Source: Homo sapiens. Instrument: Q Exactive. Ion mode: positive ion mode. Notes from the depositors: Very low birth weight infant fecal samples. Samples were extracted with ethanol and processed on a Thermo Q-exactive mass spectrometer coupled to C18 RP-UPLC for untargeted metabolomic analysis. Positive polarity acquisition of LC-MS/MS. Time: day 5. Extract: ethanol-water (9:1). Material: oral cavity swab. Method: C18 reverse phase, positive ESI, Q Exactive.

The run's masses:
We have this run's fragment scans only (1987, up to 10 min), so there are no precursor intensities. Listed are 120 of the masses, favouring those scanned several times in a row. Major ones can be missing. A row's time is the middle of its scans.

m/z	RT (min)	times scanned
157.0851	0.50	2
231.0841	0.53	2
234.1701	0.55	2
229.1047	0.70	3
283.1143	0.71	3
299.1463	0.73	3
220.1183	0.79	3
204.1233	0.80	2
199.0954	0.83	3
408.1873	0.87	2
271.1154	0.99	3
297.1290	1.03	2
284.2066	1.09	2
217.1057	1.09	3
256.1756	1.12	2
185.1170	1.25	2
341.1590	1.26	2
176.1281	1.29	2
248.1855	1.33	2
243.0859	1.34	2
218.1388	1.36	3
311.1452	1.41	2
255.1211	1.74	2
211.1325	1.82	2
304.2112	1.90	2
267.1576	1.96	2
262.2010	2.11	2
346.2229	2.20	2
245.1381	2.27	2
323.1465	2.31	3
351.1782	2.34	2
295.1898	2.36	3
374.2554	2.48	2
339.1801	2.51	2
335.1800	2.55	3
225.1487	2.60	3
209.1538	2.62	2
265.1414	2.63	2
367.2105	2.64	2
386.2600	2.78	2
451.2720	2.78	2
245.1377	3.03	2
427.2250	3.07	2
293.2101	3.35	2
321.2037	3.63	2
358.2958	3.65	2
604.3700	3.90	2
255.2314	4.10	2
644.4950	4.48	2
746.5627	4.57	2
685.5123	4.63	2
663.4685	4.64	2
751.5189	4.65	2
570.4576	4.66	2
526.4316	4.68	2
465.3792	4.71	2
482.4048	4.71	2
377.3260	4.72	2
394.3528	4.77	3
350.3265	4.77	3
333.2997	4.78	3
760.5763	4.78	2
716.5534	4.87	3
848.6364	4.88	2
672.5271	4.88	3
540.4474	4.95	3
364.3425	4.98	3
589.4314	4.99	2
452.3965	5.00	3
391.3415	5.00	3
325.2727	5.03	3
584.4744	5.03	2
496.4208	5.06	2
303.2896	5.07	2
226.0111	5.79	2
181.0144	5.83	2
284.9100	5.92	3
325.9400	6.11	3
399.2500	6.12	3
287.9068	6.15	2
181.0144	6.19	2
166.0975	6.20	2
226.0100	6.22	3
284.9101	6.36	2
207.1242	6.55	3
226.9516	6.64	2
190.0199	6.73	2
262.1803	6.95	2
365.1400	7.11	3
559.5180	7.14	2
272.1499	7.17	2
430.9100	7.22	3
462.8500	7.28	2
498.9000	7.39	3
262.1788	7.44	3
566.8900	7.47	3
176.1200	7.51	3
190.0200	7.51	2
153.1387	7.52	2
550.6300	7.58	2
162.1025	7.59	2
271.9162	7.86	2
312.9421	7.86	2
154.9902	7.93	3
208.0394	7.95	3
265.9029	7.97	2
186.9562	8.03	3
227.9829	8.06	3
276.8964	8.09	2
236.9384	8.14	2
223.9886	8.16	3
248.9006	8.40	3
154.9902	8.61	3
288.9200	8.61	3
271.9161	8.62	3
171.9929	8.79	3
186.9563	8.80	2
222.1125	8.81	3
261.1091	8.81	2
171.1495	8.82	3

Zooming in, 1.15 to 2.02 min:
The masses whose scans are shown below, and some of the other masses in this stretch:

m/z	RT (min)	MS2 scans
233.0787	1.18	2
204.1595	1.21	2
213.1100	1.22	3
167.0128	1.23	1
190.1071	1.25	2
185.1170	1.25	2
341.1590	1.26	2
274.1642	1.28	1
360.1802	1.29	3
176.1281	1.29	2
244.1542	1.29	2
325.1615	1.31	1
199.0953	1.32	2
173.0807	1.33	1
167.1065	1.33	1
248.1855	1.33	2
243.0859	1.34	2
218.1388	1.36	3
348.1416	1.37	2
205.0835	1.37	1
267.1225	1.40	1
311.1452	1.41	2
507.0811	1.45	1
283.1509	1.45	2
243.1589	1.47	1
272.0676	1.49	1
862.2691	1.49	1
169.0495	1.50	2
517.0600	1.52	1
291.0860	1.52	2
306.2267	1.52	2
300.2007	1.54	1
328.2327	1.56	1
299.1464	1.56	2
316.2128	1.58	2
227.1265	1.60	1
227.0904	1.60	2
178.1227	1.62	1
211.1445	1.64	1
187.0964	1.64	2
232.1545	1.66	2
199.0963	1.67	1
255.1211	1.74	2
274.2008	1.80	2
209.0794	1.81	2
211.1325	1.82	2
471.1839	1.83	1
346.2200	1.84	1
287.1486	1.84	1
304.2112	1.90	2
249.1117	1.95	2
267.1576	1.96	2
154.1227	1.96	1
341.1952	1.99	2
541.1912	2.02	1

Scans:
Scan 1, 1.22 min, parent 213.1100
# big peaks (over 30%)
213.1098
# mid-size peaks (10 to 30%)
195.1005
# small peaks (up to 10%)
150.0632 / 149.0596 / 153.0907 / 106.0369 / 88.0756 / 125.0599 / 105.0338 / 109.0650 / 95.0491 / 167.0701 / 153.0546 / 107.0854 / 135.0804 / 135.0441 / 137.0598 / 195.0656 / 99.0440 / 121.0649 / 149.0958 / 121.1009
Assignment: Ion formula probably C9H18NaO4+. This spectrum alone may not be enough to confirm it.
Assigned peaks:
95.0491 C6H7O+
99.0440 C5H7O2+
107.0854 C8H11+
109.0650 C7H9O+
121.0649 C8H9O+
121.1009 C9H13+
125.0599 C7H9O2+
135.0804 C9H11O+
153.0907 C9H13O2+
195.1005 C9H16NaO3+
213.1098 C9H18NaO4+ precursor

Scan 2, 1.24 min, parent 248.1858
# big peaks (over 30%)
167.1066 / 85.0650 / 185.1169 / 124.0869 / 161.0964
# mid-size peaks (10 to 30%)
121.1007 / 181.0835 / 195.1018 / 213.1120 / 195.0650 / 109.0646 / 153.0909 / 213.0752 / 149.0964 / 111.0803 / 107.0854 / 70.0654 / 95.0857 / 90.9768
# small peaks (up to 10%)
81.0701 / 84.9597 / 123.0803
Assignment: Likely formula C12H22O4 ([M+NH4]+, ion C12H26NO4+).
Assigned peaks:
81.0701 C6H9+
85.0650 C5H9O+
95.0857 C7H11+
107.0854 C8H11+
109.0646 C7H9O+
111.0803 C7H11O+
121.1007 C9H13+
123.0803 C8H11O+
149.0964 C10H13O+
153.0909 C9H13O2+
167.1066 C10H15O2+
185.1169 C10H17O3+

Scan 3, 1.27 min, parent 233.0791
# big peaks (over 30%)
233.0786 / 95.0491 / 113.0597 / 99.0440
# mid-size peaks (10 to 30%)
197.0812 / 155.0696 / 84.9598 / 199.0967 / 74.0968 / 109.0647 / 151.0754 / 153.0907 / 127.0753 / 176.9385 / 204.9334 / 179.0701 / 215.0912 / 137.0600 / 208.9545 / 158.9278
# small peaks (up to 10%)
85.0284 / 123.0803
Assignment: Likely formula C11H14O4 ([M+Na]+, ion C11H14NaO4+).
Assigned peaks:
85.0284 C4H5O2+
95.0491 C6H7O+
99.0440 C5H7O2+
109.0647 C7H9O+
113.0597 C6H9O2+
123.0803 C8H11O+
127.0753 C7H11O2+
137.0600 C8H9O2+
151.0754 C9H11O2+
153.0907 C9H13O2+
155.0696 C8H11O3+
179.0701 C10H11O3+
197.0812 C10H13O4+
233.0786 C11H14NaO4+ precursor

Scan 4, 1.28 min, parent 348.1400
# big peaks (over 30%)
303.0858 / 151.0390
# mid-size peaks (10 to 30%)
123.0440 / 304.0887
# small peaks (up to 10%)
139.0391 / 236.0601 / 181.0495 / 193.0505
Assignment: Ion formula probably C16H23NNaO6+. This ion alone may not settle the call.
Assigned peaks:
123.0440 C7H7O2+
139.0391 C7H7O3+
151.0390 C8H7O3+
303.0858 C14H16NaO6+

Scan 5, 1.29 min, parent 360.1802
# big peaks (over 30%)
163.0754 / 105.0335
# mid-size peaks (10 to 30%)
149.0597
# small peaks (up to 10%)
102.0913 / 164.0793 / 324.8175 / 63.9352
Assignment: Tentatively Di(propylene glycol) dibenzoate, CC(COCC(C)OC(=O)c1ccccc1)OC(=O)c1ccccc1 (C20H22O5, [M+NH4]+). Likely class: Benzene and substituted derivatives.
Assigned peaks:
105.0335 C7H5O+
149.0597 C9H9O2+
163.0754 C10H11O2+
Possible structures for C20H22O5 [M+NH4]+ (probability):
Di(propylene glycol) dibenzoate, CC(COCC(C)OC(=O)c1ccccc1)OC(=O)c1ccccc1, p=0.62
2-(2-benzoyloxypropoxy)propyl benzoate, CC(COC(=O)c1ccccc1)OCC(C)OC(=O)c1ccccc1, p=0.14
2-(1-benzoyloxypropan-2-yloxy)propyl benzoate, CC(COC(=O)c1ccccc1)OC(C)COC(=O)c1ccccc1, p=0.06
3-(3-benzoyloxypropoxy)propyl benzoate, O=C(OCCCOCCCOC(=O)c1ccccc1)c1ccccc1, p=0.04
other, p=0.14

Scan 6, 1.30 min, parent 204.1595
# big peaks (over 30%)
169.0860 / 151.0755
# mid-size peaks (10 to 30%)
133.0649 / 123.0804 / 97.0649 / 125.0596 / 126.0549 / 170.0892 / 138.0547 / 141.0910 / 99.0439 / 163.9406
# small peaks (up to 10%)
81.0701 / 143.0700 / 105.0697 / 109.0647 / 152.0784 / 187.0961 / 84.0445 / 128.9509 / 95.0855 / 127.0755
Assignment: Ion formula probably C10H22NO3+. Some main peaks are unassigned, so the spectrum may be mixed.

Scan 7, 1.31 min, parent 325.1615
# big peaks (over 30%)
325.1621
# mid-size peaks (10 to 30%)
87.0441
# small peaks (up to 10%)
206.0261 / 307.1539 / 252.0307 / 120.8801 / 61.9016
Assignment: Ion formula probably C15H26NaO6+. This scan alone may not settle the call.

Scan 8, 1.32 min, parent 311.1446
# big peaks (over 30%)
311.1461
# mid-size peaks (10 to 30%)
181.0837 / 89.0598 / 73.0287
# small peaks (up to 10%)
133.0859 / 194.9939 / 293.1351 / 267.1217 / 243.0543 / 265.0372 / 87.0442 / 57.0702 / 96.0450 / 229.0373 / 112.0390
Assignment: Ion formula probably C14H24NaO6+. This scan alone may not settle the call.
Assigned peaks:
57.0702 C4H9+
73.0287 C3H5O2+
87.0442 C4H7O2+
89.0598 C4H9O2+
133.0859 C6H13O3+
181.0837 C8H14NaO3+
293.1351 C14H22NaO5+
311.1461 C14H24NaO6+ precursor

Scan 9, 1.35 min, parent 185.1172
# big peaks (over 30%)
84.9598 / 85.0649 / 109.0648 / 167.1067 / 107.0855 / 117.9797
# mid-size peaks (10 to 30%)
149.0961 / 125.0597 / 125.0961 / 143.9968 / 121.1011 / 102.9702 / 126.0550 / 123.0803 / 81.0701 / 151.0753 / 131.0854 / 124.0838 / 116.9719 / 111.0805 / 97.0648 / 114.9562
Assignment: Likely formula C10H16O3 ([M+H]+, ion C10H17O3+).
Assigned peaks:
81.0701 C6H9+
85.0649 C5H9O+
97.0648 C6H9O+
107.0855 C8H11+
109.0648 C7H9O+
111.0805 C7H11O+
121.1011 C9H13+
123.0803 C8H11O+
125.0597 C7H9O2+
125.0961 C8H13O+
131.0854 C10H11+
149.0961 C10H13O+
151.0753 C9H11O2+
167.1067 C10H15O2+

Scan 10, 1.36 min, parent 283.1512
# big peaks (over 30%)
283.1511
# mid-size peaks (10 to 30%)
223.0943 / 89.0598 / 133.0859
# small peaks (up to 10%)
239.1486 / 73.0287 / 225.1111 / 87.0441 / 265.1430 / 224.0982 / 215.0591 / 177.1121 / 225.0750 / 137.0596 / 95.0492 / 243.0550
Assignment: Ion formula probably C13H24NaO5+. This scan alone may not settle the call.
Assigned peaks:
73.0287 C3H5O2+
87.0441 C4H7O2+
89.0598 C4H9O2+
133.0859 C6H13O3+
177.1121 C8H17O4+
223.0943 C10H16NaO4+
225.0750 C9H14NaO5+
283.1511 C13H24NaO5+ precursor

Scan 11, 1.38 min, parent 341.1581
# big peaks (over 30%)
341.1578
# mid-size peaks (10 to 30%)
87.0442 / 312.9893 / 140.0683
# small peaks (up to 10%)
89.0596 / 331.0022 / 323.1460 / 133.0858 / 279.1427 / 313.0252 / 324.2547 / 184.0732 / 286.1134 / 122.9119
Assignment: By mass alone: 89.0596 C4H9O2+, 87.0442 C4H7O2+. Commonly read as 89.0596 (polyethylene glycol unit), though other structures fit. No confident formula. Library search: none.

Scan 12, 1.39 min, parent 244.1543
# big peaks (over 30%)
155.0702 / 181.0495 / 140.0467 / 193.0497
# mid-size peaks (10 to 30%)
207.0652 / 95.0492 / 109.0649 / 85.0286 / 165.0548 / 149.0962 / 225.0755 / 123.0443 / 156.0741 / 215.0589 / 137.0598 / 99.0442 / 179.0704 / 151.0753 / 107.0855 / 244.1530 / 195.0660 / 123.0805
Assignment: Likely formula C12H18O4 ([M+NH4]+, ion C12H22NO4+).
Assigned peaks:
85.0286 C4H5O2+
95.0492 C6H7O+
99.0442 C5H7O2+
107.0855 C8H11+
109.0649 C7H9O+
123.0443 C7H7O2+
123.0805 C8H11O+
140.0467 C7H8O3+•
149.0962 C10H13O+
151.0753 C9H11O2+
155.0702 C8H11O3+
244.1530 C12H22NO4+ precursor

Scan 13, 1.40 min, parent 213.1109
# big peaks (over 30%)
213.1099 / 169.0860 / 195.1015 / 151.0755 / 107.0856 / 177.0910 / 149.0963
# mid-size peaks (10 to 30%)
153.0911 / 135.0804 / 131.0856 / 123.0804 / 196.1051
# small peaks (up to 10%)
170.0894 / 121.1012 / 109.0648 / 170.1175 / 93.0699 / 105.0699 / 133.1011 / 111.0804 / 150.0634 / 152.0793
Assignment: Mass differences fit H2O to 195.1015, 2 H2O to 177.0910, C2H4O2 to 153.0911. Formula candidates: C11H17O4+ 0.87. If C11H17O4+: fragment formulas: 195.1015 C11H15O3+, 177.0910 C11H13O2+, 169.0860 C9H13O3+, 153.0911 C9H13O2+, 151.0755 C9H11O2+, 149.0963 C10H13O+, 135.0804 C9H11O+, 133.1011 C10H13+, 131.0856 C10H11+, 123.0804 C8H11O+, 121.1012 C9H13+, 111.0804 C7H11O+, 109.0648 C7H9O+, 107.0856 C8H11+, 105.0699 C8H9+, 93.0699 C7H9+. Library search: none.

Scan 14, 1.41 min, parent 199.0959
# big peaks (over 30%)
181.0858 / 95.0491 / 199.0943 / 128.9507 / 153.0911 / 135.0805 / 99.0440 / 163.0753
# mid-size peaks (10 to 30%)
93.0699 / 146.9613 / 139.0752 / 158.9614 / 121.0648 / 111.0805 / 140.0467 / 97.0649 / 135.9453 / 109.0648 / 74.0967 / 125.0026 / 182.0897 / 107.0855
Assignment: Mass differences fit H2O to 181.0858, 2 H2O to 163.0753, CH2O2 to 153.0911, CH2O2 + H2O to 135.0805. By mass alone: 107.0855 C8H11+, 93.0699 C7H9+. No confident formula. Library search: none.

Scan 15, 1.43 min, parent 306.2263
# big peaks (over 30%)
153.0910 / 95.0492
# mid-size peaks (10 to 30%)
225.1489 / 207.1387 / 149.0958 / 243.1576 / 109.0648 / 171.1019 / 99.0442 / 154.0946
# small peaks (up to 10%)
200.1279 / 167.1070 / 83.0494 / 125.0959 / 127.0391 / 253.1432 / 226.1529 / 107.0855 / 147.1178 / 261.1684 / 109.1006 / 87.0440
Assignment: Ion formula probably C15H32NO5+.
Assigned peaks:
83.0494 C5H7O+
95.0492 C6H7O+
99.0442 C5H7O2+
107.0855 C8H11+
109.0648 C7H9O+
125.0959 C8H13O+
127.0391 C6H7O3+
147.1178 C11H15+
149.0958 C10H13O+
153.0910 C9H13O2+
167.1070 C10H15O2+
207.1387 C13H19O2+
225.1489 C13H21O3+
243.1576 C13H23O4+
261.1684 C13H25O5+

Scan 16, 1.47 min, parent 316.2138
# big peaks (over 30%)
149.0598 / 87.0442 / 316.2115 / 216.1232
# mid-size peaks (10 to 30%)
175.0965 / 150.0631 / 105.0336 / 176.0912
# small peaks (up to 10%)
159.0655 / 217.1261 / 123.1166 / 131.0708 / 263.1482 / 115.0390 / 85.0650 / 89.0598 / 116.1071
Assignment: Likely formula C16H29NO5 ([M+H]+, ion C16H30NO5+). This scan alone may not settle the call.
Assigned peaks:
87.0442 C4H7O2+
105.0336 C7H5O+
123.1166 C9H15+
149.0598 C9H9O2+
159.0655 C7H11O4+
175.0965 C8H15O4+
176.0912 C7H14NO4+
216.1232 C10H18NO4+
316.2115 C16H30NO5+ precursor
Possible structures for C16H29NO5 [M+H]+ (probability):
COC(=O)CCC(=O)OCCN1C(C)(C)CC(O)CC1(C)C, p=0.35
C=C(CC(=O)OC)OOCCN1C(C)(C)CC(O)CC1(C)C, p=0.04
other, p=0.61

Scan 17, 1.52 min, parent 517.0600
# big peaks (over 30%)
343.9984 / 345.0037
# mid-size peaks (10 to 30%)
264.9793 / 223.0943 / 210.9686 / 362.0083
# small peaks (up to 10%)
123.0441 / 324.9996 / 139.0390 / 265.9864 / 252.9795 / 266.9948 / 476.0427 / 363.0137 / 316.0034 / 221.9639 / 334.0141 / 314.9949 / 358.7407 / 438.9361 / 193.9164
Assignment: Formula candidates: C21H18NaO14+ 0.19. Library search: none.

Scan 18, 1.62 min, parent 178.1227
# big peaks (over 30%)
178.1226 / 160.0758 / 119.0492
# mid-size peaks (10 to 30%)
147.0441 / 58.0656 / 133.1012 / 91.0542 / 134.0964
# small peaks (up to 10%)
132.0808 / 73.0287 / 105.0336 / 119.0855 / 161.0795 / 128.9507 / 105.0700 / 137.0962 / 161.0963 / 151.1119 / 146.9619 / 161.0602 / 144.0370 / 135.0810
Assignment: Likely formula C11H16NO ([M]+, ion C11H16NO+).
Assigned peaks:
58.0656 C3H8N+
91.0542 C7H7+
105.0336 C7H5O+
105.0700 C8H9+
119.0492 C8H7O+
119.0855 C9H11+
132.0808 C9H10N+
133.1012 C10H13+
134.0964 C9H12N+
135.0810 C9H11O+
137.0962 C9H13O+
151.1119 C10H15O+
161.0963 C11H13O+
178.1226 C11H16NO+ precursor
Possible structures for C11H16NO [M]+ (probability):
(2-formylphenyl)methyl-trimethylazanium, C[N+](C)(C)Cc1ccccc1C=O, p=0.19
(3-formylphenyl)methyl-trimethylazanium, C[N+](C)(C)Cc1cccc(C=O)c1, p=0.05
trimethyl(phenacyl)azanium, C[N+](C)(C)CC(=O)c1ccccc1, p=0.03
other, p=0.73

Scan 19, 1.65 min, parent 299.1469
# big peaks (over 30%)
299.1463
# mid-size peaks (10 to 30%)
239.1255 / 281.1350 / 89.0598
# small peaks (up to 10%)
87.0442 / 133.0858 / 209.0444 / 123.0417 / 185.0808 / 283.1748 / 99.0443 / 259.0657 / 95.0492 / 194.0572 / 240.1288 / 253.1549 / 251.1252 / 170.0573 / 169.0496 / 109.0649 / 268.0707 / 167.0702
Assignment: Likely formula C13H24O6 ([M+Na]+, ion C13H24NaO6+). This scan alone may not settle the call.
Assigned peaks:
87.0442 C4H7O2+
89.0598 C4H9O2+
95.0492 C6H7O+
99.0443 C5H7O2+
109.0649 C7H9O+
123.0417 C5H8NaO2+
133.0858 C6H13O3+
185.0808 C9H13O4+
239.1255 C11H20NaO4+
251.1252 C12H20NaO4+
281.1350 C13H22NaO5+
299.1463 C13H24NaO6+ precursor

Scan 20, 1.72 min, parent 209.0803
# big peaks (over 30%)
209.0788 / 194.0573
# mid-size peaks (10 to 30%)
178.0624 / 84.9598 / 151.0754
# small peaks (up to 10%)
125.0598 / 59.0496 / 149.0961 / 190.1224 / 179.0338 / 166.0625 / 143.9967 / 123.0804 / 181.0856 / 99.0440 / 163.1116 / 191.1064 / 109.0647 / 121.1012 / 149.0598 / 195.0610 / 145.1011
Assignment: Mass differences fit CO to 181.0856, C2H4O2 to 149.0598, C3H2O3 to 123.0804. By mass alone: 121.1012 C9H13+, 59.0496 C3H7O+. No confident formula. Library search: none.

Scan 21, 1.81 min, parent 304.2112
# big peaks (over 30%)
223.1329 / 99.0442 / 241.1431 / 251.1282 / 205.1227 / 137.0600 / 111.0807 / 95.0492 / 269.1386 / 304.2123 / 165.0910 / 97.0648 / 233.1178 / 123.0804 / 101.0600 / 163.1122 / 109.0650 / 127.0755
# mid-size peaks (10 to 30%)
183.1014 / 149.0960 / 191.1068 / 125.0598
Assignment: Ion formula probably C15H30NO5+. This ion alone may not settle the call.
Assigned peaks:
95.0492 C6H7O+
97.0648 C6H9O+
99.0442 C5H7O2+
101.0600 C5H9O2+
109.0650 C7H9O+
111.0807 C7H11O+
123.0804 C8H11O+
125.0598 C7H9O2+
127.0755 C7H11O2+
137.0600 C8H9O2+
149.0960 C10H13O+
163.1122 C11H15O+
165.0910 C10H13O2+
191.1068 C12H15O2+
205.1227 C13H17O2+
223.1329 C13H19O3+
241.1431 C13H21O4+
304.2123 C15H30NO5+ precursor

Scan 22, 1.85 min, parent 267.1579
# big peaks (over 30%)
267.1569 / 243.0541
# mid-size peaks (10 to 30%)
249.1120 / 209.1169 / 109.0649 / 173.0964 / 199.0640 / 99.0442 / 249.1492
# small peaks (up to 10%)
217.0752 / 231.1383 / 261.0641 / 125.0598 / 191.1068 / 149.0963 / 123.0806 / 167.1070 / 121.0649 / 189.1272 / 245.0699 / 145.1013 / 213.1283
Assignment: By mass alone: 145.1013 C11H13+. No confident formula. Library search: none.

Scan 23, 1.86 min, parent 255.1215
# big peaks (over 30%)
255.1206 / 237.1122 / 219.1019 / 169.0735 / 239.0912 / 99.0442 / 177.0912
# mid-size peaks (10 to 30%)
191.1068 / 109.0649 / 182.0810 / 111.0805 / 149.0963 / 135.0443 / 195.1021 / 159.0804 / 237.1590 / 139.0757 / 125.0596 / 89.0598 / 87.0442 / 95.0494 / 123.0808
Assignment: Mass differences fit H2O to 237.1122. By mass alone: 123.0808 C8H11O+, 89.0598 C4H9O2+, 87.0442 C4H7O2+. Commonly read as 89.0598 (polyethylene glycol unit), though other structures fit. No confident formula. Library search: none.

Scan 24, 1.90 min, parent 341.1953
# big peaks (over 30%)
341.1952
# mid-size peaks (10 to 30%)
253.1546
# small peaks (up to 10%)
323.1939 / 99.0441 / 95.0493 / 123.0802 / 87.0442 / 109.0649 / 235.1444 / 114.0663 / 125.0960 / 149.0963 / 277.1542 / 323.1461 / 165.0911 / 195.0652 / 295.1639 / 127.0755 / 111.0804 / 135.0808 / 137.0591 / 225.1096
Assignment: Ion formula probably C18H29O6+. This scan alone may not settle the call.
Assigned peaks:
87.0442 C4H7O2+
95.0493 C6H7O+
99.0441 C5H7O2+
109.0649 C7H9O+
111.0804 C7H11O+
123.0802 C8H11O+
125.0960 C8H13O+
127.0755 C7H11O2+
135.0808 C9H11O+
137.0591 C8H9O2+
149.0963 C10H13O+
165.0911 C10H13O2+
195.0652 C10H11O4+
341.1952 C18H29O6+ precursor

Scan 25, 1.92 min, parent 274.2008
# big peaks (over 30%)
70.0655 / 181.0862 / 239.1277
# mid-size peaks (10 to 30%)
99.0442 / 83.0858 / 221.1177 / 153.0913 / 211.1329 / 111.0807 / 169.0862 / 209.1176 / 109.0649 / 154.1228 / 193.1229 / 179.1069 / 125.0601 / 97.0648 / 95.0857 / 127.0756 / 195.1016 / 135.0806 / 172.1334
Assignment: Ion formula probably C14H28NO4+.
Assigned peaks:
83.0858 C6H11+
95.0857 C7H11+
97.0648 C6H9O+
99.0442 C5H7O2+
109.0649 C7H9O+
111.0807 C7H11O+
125.0601 C7H9O2+
127.0756 C7H11O2+
135.0806 C9H11O+
154.1228 C9H16NO+
172.1334 C9H18NO2+
179.1069 C11H15O2+
193.1229 C12H17O2+
211.1329 C12H19O3+

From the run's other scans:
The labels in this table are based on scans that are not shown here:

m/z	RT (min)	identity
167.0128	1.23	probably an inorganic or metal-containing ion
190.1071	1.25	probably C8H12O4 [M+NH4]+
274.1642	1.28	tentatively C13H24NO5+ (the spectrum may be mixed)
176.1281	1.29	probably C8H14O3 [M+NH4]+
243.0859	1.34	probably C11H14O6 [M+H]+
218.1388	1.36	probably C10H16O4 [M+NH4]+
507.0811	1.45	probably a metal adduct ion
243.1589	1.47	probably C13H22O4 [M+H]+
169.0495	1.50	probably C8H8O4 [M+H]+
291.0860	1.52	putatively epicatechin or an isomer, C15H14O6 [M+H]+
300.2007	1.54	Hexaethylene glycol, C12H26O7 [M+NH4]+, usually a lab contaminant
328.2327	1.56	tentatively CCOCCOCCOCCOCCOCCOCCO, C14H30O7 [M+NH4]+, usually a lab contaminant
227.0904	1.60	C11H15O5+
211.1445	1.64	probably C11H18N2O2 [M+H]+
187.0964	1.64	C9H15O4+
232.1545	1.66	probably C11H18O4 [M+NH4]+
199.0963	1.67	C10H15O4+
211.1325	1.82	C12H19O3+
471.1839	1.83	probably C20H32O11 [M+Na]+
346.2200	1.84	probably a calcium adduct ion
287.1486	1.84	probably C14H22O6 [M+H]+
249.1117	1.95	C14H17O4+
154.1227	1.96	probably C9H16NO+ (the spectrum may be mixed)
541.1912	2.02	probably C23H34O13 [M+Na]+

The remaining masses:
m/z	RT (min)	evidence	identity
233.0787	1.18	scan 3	probably C11H14O4 [M+Na]+
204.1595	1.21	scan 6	tentatively C10H22NO3+ (the spectrum may be mixed)
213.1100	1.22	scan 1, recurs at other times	tentatively C9H18NaO4+ (perhaps background, or a peak's tail)
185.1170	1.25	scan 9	probably C10H16O3 [M+H]+
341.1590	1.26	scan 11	unlabelled
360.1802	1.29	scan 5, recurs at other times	tentatively Di(propylene glycol) dibenzoate, C20H22O5 [M+NH4]+, usually a lab contaminant (perhaps background, or a peak's tail)
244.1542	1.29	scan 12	probably C12H18O4 [M+NH4]+
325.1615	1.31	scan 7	tentatively C15H26NaO6+
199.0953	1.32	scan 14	unlabelled
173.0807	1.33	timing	probably [M+H]+ of the molecule that gives 190.1071 (C8H12O4)
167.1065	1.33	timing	probably [M+H-H2O]+ of the molecule that gives 185.1170 (C10H16O3)
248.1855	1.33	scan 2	probably C12H22O4 [M+NH4]+
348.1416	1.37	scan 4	tentatively C16H23NNaO6+
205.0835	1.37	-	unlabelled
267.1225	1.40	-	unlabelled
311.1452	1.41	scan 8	tentatively C14H24NaO6+
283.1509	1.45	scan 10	tentatively C13H24NaO5+
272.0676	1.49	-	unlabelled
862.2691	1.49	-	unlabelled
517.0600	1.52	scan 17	unlabelled
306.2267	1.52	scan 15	tentatively C15H32NO5+
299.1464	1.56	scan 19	probably C13H24O6 [M+Na]+
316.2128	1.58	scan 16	probably C16H29NO5 [M+H]+
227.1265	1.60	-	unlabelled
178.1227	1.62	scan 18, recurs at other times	probably C11H16NO [M]+ (perhaps background, or a peak's tail)
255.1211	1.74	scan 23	unlabelled
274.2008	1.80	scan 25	tentatively C14H28NO4+
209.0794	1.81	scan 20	unlabelled
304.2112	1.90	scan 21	tentatively C15H30NO5+
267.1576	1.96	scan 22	unlabelled
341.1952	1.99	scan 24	tentatively C18H29O6+

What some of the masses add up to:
- At 1.25 min, 2 masses probably come from one molecule, C8H12O4: 190.1071 [M+NH4]+ and 173.0807 [M+H]+.
- At 1.25 min, 2 masses probably come from one molecule, C10H16O3: 185.1170 [M+H]+ and 167.1065 [M+H-H2O]+.